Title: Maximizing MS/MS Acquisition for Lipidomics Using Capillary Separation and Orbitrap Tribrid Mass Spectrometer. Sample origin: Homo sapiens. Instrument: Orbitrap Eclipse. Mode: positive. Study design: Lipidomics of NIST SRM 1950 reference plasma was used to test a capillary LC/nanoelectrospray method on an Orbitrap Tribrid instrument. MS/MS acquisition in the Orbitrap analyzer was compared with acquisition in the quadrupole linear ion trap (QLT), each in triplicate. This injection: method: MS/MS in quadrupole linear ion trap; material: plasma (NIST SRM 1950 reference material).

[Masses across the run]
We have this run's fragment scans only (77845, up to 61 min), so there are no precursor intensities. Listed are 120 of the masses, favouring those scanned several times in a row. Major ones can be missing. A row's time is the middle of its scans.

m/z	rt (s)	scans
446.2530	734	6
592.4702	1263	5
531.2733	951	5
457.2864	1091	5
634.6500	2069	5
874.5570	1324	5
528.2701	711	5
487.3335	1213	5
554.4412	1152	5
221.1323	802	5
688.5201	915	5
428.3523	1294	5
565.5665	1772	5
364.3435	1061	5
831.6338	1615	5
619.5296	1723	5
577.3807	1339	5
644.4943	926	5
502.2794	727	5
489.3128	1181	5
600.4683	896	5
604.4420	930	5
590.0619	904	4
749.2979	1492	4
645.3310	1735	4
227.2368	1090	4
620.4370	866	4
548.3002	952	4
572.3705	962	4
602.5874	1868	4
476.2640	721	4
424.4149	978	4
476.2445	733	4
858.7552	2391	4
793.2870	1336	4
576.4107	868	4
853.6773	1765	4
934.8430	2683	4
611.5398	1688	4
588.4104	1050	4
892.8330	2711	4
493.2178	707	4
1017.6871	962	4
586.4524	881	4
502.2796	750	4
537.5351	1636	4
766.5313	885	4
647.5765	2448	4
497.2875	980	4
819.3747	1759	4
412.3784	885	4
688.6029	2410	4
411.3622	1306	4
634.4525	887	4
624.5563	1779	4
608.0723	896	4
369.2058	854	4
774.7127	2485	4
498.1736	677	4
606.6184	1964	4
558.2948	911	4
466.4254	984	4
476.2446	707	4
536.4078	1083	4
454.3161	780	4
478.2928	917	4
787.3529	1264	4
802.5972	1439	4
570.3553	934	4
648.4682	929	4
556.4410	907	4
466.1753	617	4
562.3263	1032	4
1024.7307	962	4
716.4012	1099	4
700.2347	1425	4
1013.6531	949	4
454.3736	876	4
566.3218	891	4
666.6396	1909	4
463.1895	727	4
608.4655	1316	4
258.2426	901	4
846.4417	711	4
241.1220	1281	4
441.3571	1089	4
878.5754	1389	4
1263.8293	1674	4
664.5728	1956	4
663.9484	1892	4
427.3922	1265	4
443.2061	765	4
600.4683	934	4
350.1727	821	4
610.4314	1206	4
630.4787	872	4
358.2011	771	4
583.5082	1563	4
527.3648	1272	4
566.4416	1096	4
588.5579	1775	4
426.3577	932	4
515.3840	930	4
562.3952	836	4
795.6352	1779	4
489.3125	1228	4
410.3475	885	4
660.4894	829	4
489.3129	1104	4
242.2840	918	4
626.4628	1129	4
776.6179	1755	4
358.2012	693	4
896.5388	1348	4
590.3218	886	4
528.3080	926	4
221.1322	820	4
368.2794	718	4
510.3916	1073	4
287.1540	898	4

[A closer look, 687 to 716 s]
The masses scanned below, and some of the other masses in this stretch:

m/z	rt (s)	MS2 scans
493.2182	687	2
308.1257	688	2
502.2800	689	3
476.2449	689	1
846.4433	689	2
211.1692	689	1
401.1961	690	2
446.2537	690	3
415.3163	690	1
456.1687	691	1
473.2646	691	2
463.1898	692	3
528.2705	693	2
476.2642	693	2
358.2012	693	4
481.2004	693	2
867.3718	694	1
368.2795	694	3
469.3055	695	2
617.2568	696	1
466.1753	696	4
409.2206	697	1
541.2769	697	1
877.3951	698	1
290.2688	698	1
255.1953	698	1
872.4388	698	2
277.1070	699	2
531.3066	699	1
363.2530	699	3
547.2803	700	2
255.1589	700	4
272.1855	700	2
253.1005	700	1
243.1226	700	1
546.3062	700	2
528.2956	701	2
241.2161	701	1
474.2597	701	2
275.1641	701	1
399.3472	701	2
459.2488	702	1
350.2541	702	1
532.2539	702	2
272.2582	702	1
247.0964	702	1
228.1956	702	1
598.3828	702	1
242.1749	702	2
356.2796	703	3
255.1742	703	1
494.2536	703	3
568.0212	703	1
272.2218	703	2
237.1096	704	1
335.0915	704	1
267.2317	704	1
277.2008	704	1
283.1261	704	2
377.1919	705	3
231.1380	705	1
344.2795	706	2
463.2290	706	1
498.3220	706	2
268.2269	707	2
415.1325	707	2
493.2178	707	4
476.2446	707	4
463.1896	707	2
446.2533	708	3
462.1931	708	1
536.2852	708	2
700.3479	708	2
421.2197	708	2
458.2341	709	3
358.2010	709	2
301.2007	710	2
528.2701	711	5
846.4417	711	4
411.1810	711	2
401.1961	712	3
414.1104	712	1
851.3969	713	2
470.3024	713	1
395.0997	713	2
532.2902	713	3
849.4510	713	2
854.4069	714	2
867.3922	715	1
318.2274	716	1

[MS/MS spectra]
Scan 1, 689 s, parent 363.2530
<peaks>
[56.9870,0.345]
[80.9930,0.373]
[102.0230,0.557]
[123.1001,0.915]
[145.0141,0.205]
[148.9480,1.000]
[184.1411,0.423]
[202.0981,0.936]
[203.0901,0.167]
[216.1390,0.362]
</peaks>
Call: Tentative composition C22H35O4+. Much of the strong signal is not assigned to this ion.

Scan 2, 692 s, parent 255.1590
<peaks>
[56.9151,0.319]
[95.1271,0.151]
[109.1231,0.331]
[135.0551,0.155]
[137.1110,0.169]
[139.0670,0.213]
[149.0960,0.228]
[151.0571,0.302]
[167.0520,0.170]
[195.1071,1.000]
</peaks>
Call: Tentative composition C14H23O4+. This scan alone may not settle the call. Much of the strong signal is not assigned to this ion.

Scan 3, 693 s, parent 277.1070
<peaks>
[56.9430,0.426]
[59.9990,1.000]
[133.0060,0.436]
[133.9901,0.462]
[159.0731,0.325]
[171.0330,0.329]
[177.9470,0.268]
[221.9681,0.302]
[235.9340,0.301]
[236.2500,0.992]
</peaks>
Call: Tentative composition C15H17O5+. Much of the strong signal is not assigned to this ion.

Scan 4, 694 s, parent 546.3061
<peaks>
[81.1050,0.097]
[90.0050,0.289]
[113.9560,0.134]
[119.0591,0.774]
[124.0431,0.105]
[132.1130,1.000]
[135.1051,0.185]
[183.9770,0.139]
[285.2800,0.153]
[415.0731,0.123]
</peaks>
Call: No annotation.

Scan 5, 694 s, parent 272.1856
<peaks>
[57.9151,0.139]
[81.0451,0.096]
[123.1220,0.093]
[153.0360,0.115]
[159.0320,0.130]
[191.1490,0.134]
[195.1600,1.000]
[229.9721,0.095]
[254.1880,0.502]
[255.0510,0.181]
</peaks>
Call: Tentative composition C14H26NO4+.

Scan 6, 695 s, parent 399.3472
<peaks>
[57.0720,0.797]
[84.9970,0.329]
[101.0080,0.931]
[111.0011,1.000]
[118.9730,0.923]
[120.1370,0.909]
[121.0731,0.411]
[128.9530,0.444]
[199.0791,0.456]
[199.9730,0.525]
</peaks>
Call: Tentative composition C24H47O4+. This scan alone may not settle the call. Much of the strong signal is not assigned to this ion.

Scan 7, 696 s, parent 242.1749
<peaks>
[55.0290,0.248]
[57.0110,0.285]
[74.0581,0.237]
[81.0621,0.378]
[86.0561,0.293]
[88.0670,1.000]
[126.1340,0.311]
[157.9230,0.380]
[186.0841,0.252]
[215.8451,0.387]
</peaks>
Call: Unassigned.

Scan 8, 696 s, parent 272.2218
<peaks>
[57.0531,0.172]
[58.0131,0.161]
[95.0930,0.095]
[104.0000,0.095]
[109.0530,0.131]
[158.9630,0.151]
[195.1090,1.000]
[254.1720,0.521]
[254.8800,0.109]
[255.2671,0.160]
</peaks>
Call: Tentative composition C15H30NO3+. Much of the strong signal is not assigned to this ion.

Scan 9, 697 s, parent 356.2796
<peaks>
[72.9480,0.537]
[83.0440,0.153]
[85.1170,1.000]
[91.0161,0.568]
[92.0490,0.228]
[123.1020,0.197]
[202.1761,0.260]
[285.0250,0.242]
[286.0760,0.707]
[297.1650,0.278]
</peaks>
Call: No annotation.

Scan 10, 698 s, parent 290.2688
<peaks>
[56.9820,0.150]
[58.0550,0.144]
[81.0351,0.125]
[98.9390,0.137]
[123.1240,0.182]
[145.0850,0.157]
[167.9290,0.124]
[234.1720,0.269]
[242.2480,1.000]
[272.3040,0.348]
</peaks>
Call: Tentative composition C16H36NO3+.

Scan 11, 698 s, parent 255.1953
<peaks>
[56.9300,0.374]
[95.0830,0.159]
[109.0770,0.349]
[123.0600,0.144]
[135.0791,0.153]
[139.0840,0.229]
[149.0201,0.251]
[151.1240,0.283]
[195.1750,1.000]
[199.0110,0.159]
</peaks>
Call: Ion C15H27O3+, likely [M+H]+ of C15H26O3; structure open. Much of the strong signal is not assigned to this ion.

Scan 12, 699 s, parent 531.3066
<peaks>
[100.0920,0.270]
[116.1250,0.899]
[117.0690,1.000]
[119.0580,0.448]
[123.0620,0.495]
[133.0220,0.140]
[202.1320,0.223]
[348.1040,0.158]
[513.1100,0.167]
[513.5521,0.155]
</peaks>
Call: Unknown.

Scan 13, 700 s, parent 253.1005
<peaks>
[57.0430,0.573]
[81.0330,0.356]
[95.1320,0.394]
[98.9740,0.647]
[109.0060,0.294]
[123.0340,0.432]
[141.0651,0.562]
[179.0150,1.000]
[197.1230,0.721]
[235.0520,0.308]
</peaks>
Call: No annotation.

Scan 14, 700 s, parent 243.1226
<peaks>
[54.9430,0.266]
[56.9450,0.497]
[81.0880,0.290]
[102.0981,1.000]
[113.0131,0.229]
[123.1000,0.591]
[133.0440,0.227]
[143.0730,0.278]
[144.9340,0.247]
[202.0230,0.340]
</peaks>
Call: Tentative composition C12H19O5+. Another ion of the same compound would help confirm this. Much of the strong signal is not assigned to this ion.

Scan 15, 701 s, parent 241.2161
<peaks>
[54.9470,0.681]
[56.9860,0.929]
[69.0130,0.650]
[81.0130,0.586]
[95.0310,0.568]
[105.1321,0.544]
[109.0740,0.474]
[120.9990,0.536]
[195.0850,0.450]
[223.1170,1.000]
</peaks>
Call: Tentative composition C15H29O2+. Much of the strong signal is not assigned to this ion.

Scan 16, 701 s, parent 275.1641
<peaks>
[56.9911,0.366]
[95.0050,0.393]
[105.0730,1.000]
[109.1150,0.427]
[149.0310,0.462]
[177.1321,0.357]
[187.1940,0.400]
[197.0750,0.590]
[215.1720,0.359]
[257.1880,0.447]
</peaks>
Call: Unassigned.

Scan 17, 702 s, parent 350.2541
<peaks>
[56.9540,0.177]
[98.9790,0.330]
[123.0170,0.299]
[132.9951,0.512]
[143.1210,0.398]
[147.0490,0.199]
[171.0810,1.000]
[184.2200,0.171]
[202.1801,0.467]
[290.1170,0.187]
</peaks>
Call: No annotation.

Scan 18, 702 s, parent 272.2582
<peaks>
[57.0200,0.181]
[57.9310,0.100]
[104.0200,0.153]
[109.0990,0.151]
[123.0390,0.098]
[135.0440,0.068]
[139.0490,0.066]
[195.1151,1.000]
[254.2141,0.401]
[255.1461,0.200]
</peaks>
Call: Tentative composition C16H34NO2+. Much of the strong signal is not assigned to this ion.

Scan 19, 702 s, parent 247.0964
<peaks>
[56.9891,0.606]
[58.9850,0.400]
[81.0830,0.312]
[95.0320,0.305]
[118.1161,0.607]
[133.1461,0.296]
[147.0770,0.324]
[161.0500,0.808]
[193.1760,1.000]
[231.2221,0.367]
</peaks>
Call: Tentative composition C14H15O4+. Much of the strong signal is not assigned to this ion.

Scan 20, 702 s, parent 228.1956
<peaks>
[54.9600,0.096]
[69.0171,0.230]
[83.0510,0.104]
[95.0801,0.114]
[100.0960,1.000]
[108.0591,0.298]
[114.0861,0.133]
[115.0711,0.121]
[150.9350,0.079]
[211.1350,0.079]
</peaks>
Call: Tentative composition C13H26NO2+. Much of the strong signal is not assigned to this ion.

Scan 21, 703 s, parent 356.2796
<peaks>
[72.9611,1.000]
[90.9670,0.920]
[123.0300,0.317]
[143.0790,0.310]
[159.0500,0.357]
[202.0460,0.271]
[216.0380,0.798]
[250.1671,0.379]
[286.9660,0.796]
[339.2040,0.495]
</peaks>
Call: Tentative composition C20H38NO4+. Much of the strong signal is not assigned to this ion.

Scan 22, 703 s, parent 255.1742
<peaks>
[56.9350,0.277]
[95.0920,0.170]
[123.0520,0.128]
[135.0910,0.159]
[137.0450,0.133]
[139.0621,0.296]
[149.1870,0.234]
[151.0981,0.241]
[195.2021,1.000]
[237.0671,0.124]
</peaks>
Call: No annotation.

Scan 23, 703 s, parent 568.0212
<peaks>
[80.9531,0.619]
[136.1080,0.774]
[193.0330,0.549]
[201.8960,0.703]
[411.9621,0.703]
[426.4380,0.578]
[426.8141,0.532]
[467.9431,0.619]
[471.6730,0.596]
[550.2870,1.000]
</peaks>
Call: Not annotated.

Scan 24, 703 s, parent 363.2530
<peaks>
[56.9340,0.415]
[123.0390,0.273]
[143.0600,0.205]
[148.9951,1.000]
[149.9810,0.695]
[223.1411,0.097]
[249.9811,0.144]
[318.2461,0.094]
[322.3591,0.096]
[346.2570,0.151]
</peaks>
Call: Tentative composition C22H35O4+. Much of the strong signal is not assigned to this ion.

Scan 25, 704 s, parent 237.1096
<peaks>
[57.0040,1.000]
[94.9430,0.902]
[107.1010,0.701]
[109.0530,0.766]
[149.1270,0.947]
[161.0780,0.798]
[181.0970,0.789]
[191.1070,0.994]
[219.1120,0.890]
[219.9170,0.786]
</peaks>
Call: Not annotated.

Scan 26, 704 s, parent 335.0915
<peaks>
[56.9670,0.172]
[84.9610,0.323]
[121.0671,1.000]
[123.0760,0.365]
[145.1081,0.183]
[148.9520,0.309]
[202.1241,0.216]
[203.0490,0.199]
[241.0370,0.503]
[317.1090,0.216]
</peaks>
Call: Precursor loses C5H8O4 to 203.0490.

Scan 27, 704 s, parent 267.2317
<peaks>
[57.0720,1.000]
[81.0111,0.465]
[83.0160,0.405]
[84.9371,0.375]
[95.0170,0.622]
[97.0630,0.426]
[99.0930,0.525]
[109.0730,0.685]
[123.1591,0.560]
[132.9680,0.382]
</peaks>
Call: Tentative composition C17H31O2+. Much of the strong signal is not assigned to this ion.

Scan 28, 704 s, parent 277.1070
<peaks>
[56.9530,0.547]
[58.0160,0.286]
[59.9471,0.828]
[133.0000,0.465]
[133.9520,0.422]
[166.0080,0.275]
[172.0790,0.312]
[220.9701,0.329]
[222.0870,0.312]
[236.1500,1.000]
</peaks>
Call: Tentative composition C15H17O5+. This scan alone may not settle the call. Much of the strong signal is not assigned to this ion.

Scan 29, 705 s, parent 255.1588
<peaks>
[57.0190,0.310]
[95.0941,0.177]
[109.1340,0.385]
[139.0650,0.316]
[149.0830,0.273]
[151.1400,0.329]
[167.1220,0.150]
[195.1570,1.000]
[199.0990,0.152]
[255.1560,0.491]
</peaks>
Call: Ion formula C14H23O4+; adduct and structure open. This scan alone may not settle the call. Much of the strong signal is not assigned to this ion.

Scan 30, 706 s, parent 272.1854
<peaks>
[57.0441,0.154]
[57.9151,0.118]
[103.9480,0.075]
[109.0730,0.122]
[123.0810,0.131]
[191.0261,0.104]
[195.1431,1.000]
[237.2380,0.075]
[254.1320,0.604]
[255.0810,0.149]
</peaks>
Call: Unassigned.

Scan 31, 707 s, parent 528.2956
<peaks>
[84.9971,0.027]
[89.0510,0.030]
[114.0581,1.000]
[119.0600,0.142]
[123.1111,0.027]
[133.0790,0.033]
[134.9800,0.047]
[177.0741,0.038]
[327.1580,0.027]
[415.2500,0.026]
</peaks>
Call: Tentative composition C30H42NO7+. Much of the strong signal is not assigned to this ion.

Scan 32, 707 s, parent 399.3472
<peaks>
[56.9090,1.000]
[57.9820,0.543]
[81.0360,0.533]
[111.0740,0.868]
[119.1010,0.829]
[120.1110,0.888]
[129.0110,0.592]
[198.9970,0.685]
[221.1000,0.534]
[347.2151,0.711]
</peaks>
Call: Tentative composition C24H47O4+. This scan alone may not settle the call. Much of the strong signal is not assigned to this ion.

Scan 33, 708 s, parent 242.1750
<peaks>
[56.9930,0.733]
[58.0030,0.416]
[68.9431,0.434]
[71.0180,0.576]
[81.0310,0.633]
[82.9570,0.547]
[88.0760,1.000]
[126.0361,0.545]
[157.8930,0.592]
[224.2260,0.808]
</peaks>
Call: Ion C13H24NO3+, likely [M+H]+ of C13H23NO3; structure open.

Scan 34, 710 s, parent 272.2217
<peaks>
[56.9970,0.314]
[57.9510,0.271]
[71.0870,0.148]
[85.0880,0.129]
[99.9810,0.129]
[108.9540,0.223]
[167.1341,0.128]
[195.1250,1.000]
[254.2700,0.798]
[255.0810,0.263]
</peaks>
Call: Not annotated.

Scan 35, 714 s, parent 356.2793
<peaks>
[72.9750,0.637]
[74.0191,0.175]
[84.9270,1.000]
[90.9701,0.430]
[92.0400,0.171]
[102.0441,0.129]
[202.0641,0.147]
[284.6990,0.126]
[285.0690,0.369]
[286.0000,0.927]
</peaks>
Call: No annotation.

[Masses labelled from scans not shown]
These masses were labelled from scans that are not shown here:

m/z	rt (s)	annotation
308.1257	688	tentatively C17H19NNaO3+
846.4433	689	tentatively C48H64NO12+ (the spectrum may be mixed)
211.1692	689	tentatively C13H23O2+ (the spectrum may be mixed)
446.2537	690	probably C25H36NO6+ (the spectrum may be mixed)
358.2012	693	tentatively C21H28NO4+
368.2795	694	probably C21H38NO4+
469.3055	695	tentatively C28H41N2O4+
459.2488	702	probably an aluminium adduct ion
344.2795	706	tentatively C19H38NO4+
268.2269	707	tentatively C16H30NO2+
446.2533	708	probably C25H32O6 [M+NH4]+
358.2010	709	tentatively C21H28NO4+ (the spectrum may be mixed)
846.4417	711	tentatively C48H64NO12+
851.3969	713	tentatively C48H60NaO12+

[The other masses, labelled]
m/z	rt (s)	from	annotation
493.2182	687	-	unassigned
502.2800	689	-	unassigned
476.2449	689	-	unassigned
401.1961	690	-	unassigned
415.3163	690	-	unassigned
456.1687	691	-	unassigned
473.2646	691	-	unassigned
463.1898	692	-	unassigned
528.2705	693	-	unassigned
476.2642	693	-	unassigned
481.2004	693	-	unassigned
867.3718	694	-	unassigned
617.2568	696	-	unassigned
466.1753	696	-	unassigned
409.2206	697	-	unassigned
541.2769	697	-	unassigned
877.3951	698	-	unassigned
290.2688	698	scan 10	tentatively C16H36NO3+
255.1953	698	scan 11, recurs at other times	probably C15H26O3 [M+H]+ (the spectrum may be mixed) (perhaps background, or a peak's tail)
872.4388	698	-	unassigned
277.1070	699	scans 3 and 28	tentatively C15H17O5+ (the spectrum may be mixed)
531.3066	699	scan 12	unassigned
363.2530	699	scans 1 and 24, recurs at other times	tentatively C22H35O4+ (the spectrum may be mixed) (perhaps background, or a peak's tail)
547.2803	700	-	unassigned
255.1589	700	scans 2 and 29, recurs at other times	tentatively C14H23O4+ (the spectrum may be mixed) (perhaps background, or a peak's tail)
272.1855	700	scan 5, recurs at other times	tentatively C14H26NO4+ (perhaps background, or a peak's tail)
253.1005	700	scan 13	unassigned
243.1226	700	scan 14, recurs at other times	tentatively C12H19O5+ (the spectrum may be mixed) (perhaps background, or a peak's tail)
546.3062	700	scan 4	unassigned
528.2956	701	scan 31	tentatively C30H42NO7+ (the spectrum may be mixed)
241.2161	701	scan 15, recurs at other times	tentatively C15H29O2+ (the spectrum may be mixed) (perhaps background, or a peak's tail)
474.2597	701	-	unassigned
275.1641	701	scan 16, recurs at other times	unassigned (perhaps background, or a peak's tail)
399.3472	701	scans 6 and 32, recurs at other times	tentatively C24H47O4+ (the spectrum may be mixed) (perhaps background, or a peak's tail)
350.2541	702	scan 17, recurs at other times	unassigned (perhaps background, or a peak's tail)
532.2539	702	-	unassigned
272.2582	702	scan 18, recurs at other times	tentatively C16H34NO2+ (the spectrum may be mixed) (perhaps background, or a peak's tail)
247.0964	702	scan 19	tentatively C14H15O4+ (the spectrum may be mixed)
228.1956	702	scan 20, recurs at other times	tentatively C13H26NO2+ (the spectrum may be mixed) (perhaps background, or a peak's tail)
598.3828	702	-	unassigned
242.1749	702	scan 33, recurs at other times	probably C13H23NO3 [M+H]+ (perhaps background, or a peak's tail)
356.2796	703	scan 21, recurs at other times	tentatively C20H38NO4+ (the spectrum may be mixed) (perhaps background, or a peak's tail)
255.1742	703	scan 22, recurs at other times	unassigned (perhaps background, or a peak's tail)
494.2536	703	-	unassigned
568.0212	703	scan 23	unassigned
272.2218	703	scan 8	tentatively C15H30NO3+ (the spectrum may be mixed)
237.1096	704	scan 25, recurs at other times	unassigned (perhaps background, or a peak's tail)
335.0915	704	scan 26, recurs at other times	unassigned (perhaps background, or a peak's tail)
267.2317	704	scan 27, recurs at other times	tentatively C17H31O2+ (the spectrum may be mixed) (perhaps background, or a peak's tail)
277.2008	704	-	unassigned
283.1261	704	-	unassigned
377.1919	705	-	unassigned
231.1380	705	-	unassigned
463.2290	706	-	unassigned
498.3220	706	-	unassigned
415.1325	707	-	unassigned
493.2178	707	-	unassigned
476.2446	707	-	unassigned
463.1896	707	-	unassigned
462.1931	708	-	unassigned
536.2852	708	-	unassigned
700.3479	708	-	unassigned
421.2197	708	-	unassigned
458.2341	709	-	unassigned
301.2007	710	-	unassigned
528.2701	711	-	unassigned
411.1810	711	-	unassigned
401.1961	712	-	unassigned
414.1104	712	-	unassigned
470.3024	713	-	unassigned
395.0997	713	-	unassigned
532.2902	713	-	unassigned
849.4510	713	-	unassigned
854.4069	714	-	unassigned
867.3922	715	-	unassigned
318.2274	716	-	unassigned